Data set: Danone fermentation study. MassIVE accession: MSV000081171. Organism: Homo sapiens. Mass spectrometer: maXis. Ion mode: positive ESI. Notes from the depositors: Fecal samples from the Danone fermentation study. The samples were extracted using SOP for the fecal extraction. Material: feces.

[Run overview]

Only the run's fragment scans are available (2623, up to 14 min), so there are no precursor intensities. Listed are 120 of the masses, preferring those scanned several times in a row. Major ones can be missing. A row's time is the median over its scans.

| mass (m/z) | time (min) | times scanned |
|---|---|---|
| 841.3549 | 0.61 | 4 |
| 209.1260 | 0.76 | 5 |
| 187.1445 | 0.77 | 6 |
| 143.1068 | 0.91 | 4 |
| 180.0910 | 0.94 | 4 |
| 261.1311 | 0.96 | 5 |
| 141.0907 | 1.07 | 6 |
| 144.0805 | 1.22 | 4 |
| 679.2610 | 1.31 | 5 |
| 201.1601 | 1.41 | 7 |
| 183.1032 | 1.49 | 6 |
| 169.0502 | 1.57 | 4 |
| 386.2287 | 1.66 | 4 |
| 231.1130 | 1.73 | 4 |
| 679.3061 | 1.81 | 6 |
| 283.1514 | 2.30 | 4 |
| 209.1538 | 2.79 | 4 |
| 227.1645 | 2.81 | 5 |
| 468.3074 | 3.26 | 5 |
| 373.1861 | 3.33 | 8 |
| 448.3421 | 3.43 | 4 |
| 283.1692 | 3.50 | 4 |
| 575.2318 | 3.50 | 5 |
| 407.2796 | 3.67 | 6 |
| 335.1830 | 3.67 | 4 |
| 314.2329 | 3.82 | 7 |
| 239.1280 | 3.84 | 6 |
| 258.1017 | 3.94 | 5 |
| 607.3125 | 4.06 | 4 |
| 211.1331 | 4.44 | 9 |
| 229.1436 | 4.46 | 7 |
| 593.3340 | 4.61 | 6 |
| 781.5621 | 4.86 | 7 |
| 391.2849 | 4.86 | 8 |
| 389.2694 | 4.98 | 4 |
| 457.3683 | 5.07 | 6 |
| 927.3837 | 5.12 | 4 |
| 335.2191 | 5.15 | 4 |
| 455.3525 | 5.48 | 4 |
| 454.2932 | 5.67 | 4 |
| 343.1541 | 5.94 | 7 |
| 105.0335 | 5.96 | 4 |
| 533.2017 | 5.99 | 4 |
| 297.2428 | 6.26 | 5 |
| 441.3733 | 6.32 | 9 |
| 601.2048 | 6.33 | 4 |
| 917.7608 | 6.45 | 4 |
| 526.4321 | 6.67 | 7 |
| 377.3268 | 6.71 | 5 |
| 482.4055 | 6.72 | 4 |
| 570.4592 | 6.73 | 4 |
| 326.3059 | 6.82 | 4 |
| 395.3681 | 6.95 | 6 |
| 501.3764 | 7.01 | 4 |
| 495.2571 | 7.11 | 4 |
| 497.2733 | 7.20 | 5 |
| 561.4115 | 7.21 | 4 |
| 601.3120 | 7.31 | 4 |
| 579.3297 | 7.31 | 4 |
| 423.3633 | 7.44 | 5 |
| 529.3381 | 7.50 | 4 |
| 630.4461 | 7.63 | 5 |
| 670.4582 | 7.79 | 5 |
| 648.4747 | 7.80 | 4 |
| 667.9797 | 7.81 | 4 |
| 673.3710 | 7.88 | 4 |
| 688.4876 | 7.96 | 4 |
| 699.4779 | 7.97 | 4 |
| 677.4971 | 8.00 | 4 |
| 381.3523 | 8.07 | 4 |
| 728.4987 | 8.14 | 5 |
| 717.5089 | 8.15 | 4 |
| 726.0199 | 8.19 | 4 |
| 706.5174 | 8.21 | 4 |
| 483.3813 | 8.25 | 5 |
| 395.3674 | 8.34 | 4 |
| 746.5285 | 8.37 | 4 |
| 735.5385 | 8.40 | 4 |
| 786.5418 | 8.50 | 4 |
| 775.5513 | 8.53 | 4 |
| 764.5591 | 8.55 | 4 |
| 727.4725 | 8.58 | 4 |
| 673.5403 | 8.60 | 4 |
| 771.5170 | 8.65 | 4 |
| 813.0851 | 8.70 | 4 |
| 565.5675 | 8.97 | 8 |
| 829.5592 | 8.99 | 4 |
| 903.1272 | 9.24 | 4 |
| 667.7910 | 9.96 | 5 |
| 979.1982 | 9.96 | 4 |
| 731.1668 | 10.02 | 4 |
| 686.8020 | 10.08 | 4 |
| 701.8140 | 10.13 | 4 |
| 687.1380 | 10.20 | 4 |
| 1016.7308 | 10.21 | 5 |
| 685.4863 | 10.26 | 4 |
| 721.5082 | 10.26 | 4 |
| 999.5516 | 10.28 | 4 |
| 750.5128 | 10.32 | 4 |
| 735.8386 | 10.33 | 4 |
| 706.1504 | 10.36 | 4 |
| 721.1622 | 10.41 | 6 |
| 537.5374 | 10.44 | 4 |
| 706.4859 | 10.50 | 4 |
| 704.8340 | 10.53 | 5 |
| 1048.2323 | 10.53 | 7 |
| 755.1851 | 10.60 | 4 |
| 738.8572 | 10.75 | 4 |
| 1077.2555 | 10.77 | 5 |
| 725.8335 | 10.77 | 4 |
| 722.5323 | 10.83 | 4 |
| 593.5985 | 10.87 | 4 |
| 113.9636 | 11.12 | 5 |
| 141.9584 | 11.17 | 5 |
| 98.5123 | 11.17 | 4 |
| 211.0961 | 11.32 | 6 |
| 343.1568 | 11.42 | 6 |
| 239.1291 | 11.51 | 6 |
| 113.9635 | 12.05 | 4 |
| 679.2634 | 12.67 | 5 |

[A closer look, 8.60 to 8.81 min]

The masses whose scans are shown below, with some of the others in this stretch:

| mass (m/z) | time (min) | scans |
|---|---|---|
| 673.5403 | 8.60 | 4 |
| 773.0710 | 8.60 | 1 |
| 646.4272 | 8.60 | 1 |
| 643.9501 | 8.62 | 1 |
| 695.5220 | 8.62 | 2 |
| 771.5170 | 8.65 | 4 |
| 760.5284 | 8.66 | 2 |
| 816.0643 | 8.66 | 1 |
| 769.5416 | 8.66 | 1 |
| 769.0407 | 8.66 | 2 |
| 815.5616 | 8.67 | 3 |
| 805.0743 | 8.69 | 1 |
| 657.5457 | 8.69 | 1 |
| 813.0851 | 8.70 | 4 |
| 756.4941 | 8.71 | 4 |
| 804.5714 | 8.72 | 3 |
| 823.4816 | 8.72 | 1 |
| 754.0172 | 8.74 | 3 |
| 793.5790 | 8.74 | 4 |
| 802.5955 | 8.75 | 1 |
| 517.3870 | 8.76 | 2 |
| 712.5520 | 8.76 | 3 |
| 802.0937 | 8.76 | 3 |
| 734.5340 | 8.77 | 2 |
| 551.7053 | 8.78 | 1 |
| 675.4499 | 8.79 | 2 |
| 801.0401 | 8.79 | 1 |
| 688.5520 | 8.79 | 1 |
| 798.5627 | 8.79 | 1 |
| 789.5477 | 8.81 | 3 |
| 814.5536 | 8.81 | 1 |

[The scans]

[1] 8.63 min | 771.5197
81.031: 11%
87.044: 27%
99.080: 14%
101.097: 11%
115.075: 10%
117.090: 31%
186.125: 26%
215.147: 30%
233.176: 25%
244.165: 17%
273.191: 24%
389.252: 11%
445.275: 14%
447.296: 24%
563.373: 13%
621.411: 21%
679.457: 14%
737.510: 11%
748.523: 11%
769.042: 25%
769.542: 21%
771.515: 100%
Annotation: Low-mass fragments fit 101.097 C6H13O+, 99.080 C6H11O+, 87.044 C4H7O2+.

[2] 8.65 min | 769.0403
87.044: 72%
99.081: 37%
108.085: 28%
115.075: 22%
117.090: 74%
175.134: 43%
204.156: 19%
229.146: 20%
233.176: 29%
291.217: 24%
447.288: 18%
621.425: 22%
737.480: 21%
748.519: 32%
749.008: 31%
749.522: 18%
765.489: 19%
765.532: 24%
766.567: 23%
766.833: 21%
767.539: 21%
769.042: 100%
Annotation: Low-mass fragments fit 99.081 C6H11O+, 87.044 C4H7O2+.

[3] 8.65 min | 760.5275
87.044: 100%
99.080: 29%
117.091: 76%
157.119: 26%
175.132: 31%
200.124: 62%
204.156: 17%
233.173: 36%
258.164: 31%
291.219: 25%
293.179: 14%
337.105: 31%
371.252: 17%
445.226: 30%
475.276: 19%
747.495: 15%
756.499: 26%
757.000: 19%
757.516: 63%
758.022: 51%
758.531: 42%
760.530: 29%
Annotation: Low-mass fragments fit 117.091 C6H13O2+, 87.044 C4H7O2+.

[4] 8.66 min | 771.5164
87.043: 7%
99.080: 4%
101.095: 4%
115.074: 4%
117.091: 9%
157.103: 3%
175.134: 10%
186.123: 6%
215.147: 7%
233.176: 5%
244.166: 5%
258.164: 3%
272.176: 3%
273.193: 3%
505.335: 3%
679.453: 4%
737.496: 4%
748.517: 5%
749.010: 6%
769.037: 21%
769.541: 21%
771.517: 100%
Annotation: Low-mass fragments fit 117.091 C6H13O2+, 99.080 C6H11O+.

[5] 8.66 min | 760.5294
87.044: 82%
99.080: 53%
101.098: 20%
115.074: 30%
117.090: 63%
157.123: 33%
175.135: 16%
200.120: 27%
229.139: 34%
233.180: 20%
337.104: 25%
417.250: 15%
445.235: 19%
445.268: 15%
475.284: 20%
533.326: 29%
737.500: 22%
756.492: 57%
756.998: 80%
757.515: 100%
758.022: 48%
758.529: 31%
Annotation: Low-mass fragments fit 157.123 C9H17O2+, 87.044 C4H7O2+.

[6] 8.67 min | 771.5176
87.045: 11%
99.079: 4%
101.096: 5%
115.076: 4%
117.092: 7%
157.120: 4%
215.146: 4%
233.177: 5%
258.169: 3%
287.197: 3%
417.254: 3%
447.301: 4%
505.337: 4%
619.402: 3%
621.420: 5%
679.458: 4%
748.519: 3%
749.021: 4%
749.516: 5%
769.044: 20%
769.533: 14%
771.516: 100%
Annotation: Low-mass fragments fit 117.092 C6H13O2+, 115.076 C6H11O2+, 87.045 C4H7O2+.

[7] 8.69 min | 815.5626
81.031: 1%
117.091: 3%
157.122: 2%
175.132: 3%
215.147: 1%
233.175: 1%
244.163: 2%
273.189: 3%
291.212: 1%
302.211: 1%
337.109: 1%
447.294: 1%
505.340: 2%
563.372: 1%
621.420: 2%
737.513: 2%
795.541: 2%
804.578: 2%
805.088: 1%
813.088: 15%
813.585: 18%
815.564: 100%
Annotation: Low-mass fragments fit 157.122 C9H17O2+, 117.091 C6H13O2+.

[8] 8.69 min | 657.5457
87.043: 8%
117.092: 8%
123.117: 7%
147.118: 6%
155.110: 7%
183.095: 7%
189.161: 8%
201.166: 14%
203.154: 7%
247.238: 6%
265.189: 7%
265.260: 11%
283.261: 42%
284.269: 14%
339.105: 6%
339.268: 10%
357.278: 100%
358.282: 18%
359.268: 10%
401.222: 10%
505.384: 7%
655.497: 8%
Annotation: Ion C42H73O5+, likely [M+H]+ of C42H72O5; structure open.
Peaks:
- 357.278 C24H37O2+
- 339.268 C24H35O+
- 123.117 C9H15+
- 117.092 C6H13O2+
- 87.043 C4H7O2+
Chance of each structure for C42H72O5 [M+H]+:
- CCCCCCCCC=CCCCCCCCC(=O)OC1CCC2(C)C(C1)CC(O)C1C2CCC2(C)C(C(C)CCC(=O)O)CCC12 (in silico) 0.20
- CCCCCCCCC=CCCCCCCCC(=O)OC1CCC2(C)C(CCC3C2CC(O)C2(C)C(C(C)CCC(=O)O)CCC32)C1 0.08
- something else 0.72

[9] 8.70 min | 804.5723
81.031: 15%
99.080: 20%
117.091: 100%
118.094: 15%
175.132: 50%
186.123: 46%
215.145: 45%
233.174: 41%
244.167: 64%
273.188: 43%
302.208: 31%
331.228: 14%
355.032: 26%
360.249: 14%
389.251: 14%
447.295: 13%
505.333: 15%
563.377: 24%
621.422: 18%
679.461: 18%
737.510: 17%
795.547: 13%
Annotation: Low-mass fragments fit 117.091 C6H13O2+, 99.080 C6H11O+.

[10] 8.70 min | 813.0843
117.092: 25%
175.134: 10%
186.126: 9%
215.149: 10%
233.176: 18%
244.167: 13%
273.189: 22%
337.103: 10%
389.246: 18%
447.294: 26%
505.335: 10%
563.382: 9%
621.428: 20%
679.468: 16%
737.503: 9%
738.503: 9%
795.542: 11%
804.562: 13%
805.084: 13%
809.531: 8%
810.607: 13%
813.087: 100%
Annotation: Low-mass fragments fit 117.092 C6H13O2+.

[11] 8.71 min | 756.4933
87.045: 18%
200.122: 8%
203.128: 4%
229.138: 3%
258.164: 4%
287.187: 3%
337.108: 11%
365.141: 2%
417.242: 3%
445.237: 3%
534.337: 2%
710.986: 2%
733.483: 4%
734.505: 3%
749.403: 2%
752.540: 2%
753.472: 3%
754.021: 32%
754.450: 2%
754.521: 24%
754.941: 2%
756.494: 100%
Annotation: Tentative composition C40H70NO12+. This scan alone may not settle the call.

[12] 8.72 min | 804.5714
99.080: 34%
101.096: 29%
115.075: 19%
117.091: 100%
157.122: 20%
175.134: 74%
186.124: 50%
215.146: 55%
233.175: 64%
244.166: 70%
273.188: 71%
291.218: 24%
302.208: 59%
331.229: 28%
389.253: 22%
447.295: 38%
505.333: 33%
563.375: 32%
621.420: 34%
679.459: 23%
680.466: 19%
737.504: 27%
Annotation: Low-mass fragments fit 117.091 C6H13O2+, 115.075 C6H11O2+.

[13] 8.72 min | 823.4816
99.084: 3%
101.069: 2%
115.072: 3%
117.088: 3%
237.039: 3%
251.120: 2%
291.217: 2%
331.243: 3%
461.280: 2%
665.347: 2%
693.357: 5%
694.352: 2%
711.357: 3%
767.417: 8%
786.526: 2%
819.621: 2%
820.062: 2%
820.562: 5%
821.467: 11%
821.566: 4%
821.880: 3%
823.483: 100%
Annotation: Tentative composition C42H72NaO14+.

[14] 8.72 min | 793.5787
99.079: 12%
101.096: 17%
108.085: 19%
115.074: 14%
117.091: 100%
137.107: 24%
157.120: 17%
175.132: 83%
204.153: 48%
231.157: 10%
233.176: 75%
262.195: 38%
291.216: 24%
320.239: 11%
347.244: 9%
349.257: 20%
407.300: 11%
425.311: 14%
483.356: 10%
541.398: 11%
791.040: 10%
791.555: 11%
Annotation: Low-mass fragments fit 137.107 C8H13N2+, 117.091 C6H13O2+, 101.096 C6H13O+.

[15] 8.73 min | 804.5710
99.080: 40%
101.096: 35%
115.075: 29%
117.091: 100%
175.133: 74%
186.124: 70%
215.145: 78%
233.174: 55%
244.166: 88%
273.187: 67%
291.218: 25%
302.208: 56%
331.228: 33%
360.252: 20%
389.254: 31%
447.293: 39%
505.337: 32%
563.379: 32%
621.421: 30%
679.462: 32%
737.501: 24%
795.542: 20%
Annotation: Low-mass fragments fit 117.091 C6H13O2+, 101.096 C6H13O+.

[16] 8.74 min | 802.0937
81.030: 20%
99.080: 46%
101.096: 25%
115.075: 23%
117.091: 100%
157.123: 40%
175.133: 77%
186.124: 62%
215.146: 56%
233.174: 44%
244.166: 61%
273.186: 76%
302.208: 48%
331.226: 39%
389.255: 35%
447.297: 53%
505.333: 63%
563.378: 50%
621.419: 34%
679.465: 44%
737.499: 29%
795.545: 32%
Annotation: Low-mass fragments fit 157.123 C9H17O2+, 117.091 C6H13O2+, 101.096 C6H13O+.

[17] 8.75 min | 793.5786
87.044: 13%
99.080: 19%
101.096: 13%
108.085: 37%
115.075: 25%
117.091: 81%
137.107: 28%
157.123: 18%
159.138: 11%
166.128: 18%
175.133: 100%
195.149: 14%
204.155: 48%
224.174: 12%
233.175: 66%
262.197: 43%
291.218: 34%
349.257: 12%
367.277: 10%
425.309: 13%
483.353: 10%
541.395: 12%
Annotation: Low-mass fragments fit 159.138 C9H19O2+, 157.123 C9H17O2+, 137.107 C8H13N2+, 101.096 C6H13O+, 87.044 C4H7O2+.

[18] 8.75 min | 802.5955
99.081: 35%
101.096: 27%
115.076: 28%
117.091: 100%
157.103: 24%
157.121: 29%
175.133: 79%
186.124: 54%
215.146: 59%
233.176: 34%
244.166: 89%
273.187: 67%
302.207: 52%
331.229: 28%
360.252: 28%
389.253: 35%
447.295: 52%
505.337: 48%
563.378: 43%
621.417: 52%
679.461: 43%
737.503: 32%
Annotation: Low-mass fragments fit 117.091 C6H13O2+, 115.076 C6H11O2+, 99.081 C6H11O+.

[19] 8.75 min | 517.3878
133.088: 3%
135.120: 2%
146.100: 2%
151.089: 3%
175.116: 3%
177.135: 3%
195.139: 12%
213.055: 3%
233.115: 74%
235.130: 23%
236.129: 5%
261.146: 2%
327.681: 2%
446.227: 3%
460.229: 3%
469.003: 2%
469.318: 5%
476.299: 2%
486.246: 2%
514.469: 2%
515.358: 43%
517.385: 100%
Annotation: Ion C30H54NaO5+, likely [M+Na]+ of C30H54O5; structure open. This scan alone may not settle the call.
Peaks:
- 517.385 C30H54NaO5+ (precursor)
- 235.130 C12H20NaO3+
- 233.115 C12H18NaO3+
- 195.139 C12H19O2+

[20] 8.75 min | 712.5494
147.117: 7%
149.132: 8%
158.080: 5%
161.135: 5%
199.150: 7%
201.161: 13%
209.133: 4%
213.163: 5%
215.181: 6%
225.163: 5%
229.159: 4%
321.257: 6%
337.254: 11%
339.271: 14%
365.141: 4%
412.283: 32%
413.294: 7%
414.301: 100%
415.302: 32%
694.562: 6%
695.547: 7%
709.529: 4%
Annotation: [M+H]+ of C44H73NO6; a weak lead is CCCCCC=CCC=CCCCCCCCC(=O)OC1CCC2(C)C(CCC3C2CC(O)C2(C)C(C(C)CCC(=O)NCC(=O)O)CCC32)C1 or something close to it.
Peaks:
- 414.301 C26H40NO3+
- 412.283 C23H40O6+•
- 337.254 C24H33O+
- 321.257 C24H33+
- 229.159 C16H21O+
- 213.163 C16H21+
- 149.132 C11H17+
- 147.117 C11H15+
Chance of each structure for C44H73NO6 [M+H]+:
- CCCCCC=CCC=CCCCCCCCC(=O)OC1CCC2(C)C(CCC3C2CC(O)C2(C)C(C(C)CCC(=O)NCC(=O)O)CCC32)C1 0.39
- CCCCCC=CCC=CCCCCCCCC(=O)OC1CCC2(C)C(C1)CC(O)C1C2CCC2(C)C(C(C)CCC(=O)NCC(=O)O)CCC12 (in silico) 0.03
- something else 0.58

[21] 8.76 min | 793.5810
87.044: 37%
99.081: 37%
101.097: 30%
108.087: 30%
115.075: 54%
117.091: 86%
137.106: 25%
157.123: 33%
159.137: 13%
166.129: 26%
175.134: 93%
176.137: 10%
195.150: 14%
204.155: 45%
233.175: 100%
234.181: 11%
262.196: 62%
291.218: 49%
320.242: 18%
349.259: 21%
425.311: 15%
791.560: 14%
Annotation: Low-mass fragments fit 157.123 C9H17O2+, 117.091 C6H13O2+, 99.081 C6H11O+, 87.044 C4H7O2+.

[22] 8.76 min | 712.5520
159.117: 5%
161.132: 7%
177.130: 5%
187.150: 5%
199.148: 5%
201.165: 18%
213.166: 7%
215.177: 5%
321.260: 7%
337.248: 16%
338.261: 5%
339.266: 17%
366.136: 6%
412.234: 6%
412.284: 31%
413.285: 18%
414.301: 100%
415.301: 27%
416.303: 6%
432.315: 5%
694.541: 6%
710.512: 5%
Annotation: Tentative composition C44H74NO6+. This scan alone may not settle the call.
Peaks:
- 694.541 C44H72NO5+ (H2O lost)
- 414.301 C26H40NO3+
- 412.284 C26H38NO3+
- 201.165 C15H21+
- 199.148 C15H19+
- 161.132 C12H17+
- 159.117 C12H15+

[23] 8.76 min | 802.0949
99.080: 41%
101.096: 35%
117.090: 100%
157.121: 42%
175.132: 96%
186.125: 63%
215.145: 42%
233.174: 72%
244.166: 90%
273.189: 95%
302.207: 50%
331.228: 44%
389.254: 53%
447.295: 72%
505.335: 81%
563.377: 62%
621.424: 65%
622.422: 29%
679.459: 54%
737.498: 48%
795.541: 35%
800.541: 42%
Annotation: Low-mass fragments fit 99.080 C6H11O+.

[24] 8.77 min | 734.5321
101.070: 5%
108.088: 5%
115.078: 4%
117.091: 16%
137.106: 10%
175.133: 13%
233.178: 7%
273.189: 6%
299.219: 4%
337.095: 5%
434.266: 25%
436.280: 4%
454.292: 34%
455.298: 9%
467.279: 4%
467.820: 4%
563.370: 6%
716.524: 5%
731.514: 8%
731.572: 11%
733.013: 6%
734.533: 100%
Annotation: Elutes with scan 20, and the two masses fit one molecule, C44H73NO6, as [M+H]+ there and [M+Na]+ here. Without that clue: Tentative composition C41H72N3O8+. This scan alone may not settle the call.
Peaks:
- 734.533 C41H72N3O8+ (precursor)
- 716.524 C41H70N3O7+ (H2O lost)
- 563.370 C31H51N2O7+
- 454.292 C23H40N3O6+
- 436.280 C23H38N3O5+
- 434.266 C23H36N3O5+
- 337.095 C19H15NO5+•
- 233.178 C15H23NO+•
- 175.133 C9H19O3+
- 117.091 C6H13O2+
- 101.070 C4H9N2O+
Chance of each structure for C41H71N3O8 [M+H]+:
- CCCCCCCCOC(=O)CCC(C)C1CCC2C3C(OC(=O)CCN)CC4CC(OC(=O)CCN)CCC4(C)C3CC(OC(=O)CCN)C12C 0.35
- CCCCCCCOC(=O)CCC(C)C1CCC2C3C(OC(=O)CCCN)CC4CC(OC(=O)CCN)CCC4(C)C3CC(OC(=O)CCN)C12C 0.03
- something else 0.62

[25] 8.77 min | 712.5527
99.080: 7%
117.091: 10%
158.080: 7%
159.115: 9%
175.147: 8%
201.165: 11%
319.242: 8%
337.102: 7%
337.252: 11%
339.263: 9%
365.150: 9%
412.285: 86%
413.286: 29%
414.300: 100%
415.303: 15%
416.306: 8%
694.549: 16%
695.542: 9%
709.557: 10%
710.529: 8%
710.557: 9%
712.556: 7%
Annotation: Tentative composition C44H74NO6+. This scan alone may not settle the call.
Peaks:
- 712.556 C44H74NO6+ (precursor)
- 414.300 C26H40NO3+
- 412.285 C26H38NO3+
- 337.252 C24H33O+
- 319.242 C24H31+
- 201.165 C15H21+
- 175.147 C13H19+
- 117.091 C6H13O2+
- 99.080 C6H11O+
Chance of each structure for C44H73NO6 [M+H]+:
- CCCCCC=CCC=CCCCCCCCC(=O)OC1CCC2(C)C(CCC3C2CC(O)C2(C)C(C(C)CCC(=O)NCC(=O)O)CCC32)C1 0.15
- something else 0.85

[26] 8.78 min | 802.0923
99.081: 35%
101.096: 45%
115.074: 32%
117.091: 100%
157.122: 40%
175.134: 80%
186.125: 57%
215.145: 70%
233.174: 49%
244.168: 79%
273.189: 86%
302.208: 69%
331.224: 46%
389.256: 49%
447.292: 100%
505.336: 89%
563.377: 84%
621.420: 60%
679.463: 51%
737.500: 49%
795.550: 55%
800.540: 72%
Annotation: Low-mass fragments fit 117.091 C6H13O2+, 101.096 C6H13O+, 99.081 C6H11O+.

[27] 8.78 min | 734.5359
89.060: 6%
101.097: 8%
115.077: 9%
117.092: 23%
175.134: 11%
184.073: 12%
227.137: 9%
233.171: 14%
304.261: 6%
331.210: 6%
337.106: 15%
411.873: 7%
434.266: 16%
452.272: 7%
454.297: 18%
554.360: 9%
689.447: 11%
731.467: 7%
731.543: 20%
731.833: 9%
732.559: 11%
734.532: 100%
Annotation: Comes out with scan 20, and the two masses fit one molecule, C44H73NO6, as [M+H]+ there and [M+Na]+ here. Without that clue: Low-mass fragments fit 117.092 C6H13O2+, 89.060 C4H9O2+. Possible markers: 89.060 (polyethylene glycol unit).

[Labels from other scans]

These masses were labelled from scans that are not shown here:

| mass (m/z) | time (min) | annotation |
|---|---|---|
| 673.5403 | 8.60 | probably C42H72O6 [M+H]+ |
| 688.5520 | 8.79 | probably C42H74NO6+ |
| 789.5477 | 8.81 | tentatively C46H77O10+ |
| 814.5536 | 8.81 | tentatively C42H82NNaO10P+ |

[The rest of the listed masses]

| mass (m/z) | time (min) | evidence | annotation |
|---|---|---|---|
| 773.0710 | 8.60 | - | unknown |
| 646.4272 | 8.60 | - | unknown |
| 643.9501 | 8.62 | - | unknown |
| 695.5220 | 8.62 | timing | probably [M+Na]+ of the molecule that gives 673.5403 (C42H72O6) |
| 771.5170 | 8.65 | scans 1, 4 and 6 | unknown |
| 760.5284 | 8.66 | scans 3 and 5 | unknown |
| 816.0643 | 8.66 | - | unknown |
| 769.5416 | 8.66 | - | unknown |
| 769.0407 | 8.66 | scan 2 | unknown |
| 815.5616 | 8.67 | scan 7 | unknown |
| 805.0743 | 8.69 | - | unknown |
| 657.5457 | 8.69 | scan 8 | probably C42H72O5 [M+H]+ |
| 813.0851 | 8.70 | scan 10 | unknown |
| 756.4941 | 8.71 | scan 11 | tentatively C40H70NO12+ |
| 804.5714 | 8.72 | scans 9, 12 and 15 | unknown |
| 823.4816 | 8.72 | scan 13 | tentatively C42H72NaO14+ |
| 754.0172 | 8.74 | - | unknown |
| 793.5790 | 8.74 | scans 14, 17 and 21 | unknown |
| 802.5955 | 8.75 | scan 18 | unknown |
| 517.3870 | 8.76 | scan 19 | probably C30H54O5 [M+Na]+ |
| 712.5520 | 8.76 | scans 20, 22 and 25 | tentatively CCCCCC=CCC=CCCCCCCCC(=O)OC1CCC2(C)C(CCC3C2CC(O)C2(C)C(C(C)CCC(=O)NCC(=O)O)CCC32)C1 or an isomer, C44H73NO6 [M+H]+ |
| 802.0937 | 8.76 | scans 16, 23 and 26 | unknown |
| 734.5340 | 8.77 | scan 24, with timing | tentatively C41H72N3O8+, though it may just be [M+Na]+ of the molecule that gives 712.5520 (C44H73NO6) |
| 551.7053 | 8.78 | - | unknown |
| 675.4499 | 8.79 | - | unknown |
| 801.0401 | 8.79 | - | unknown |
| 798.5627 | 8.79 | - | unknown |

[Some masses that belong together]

- At 8.60 min, 2 masses probably come from one molecule, C42H72O6: 673.5403 [M+H]+ and 695.5220 [M+Na]+.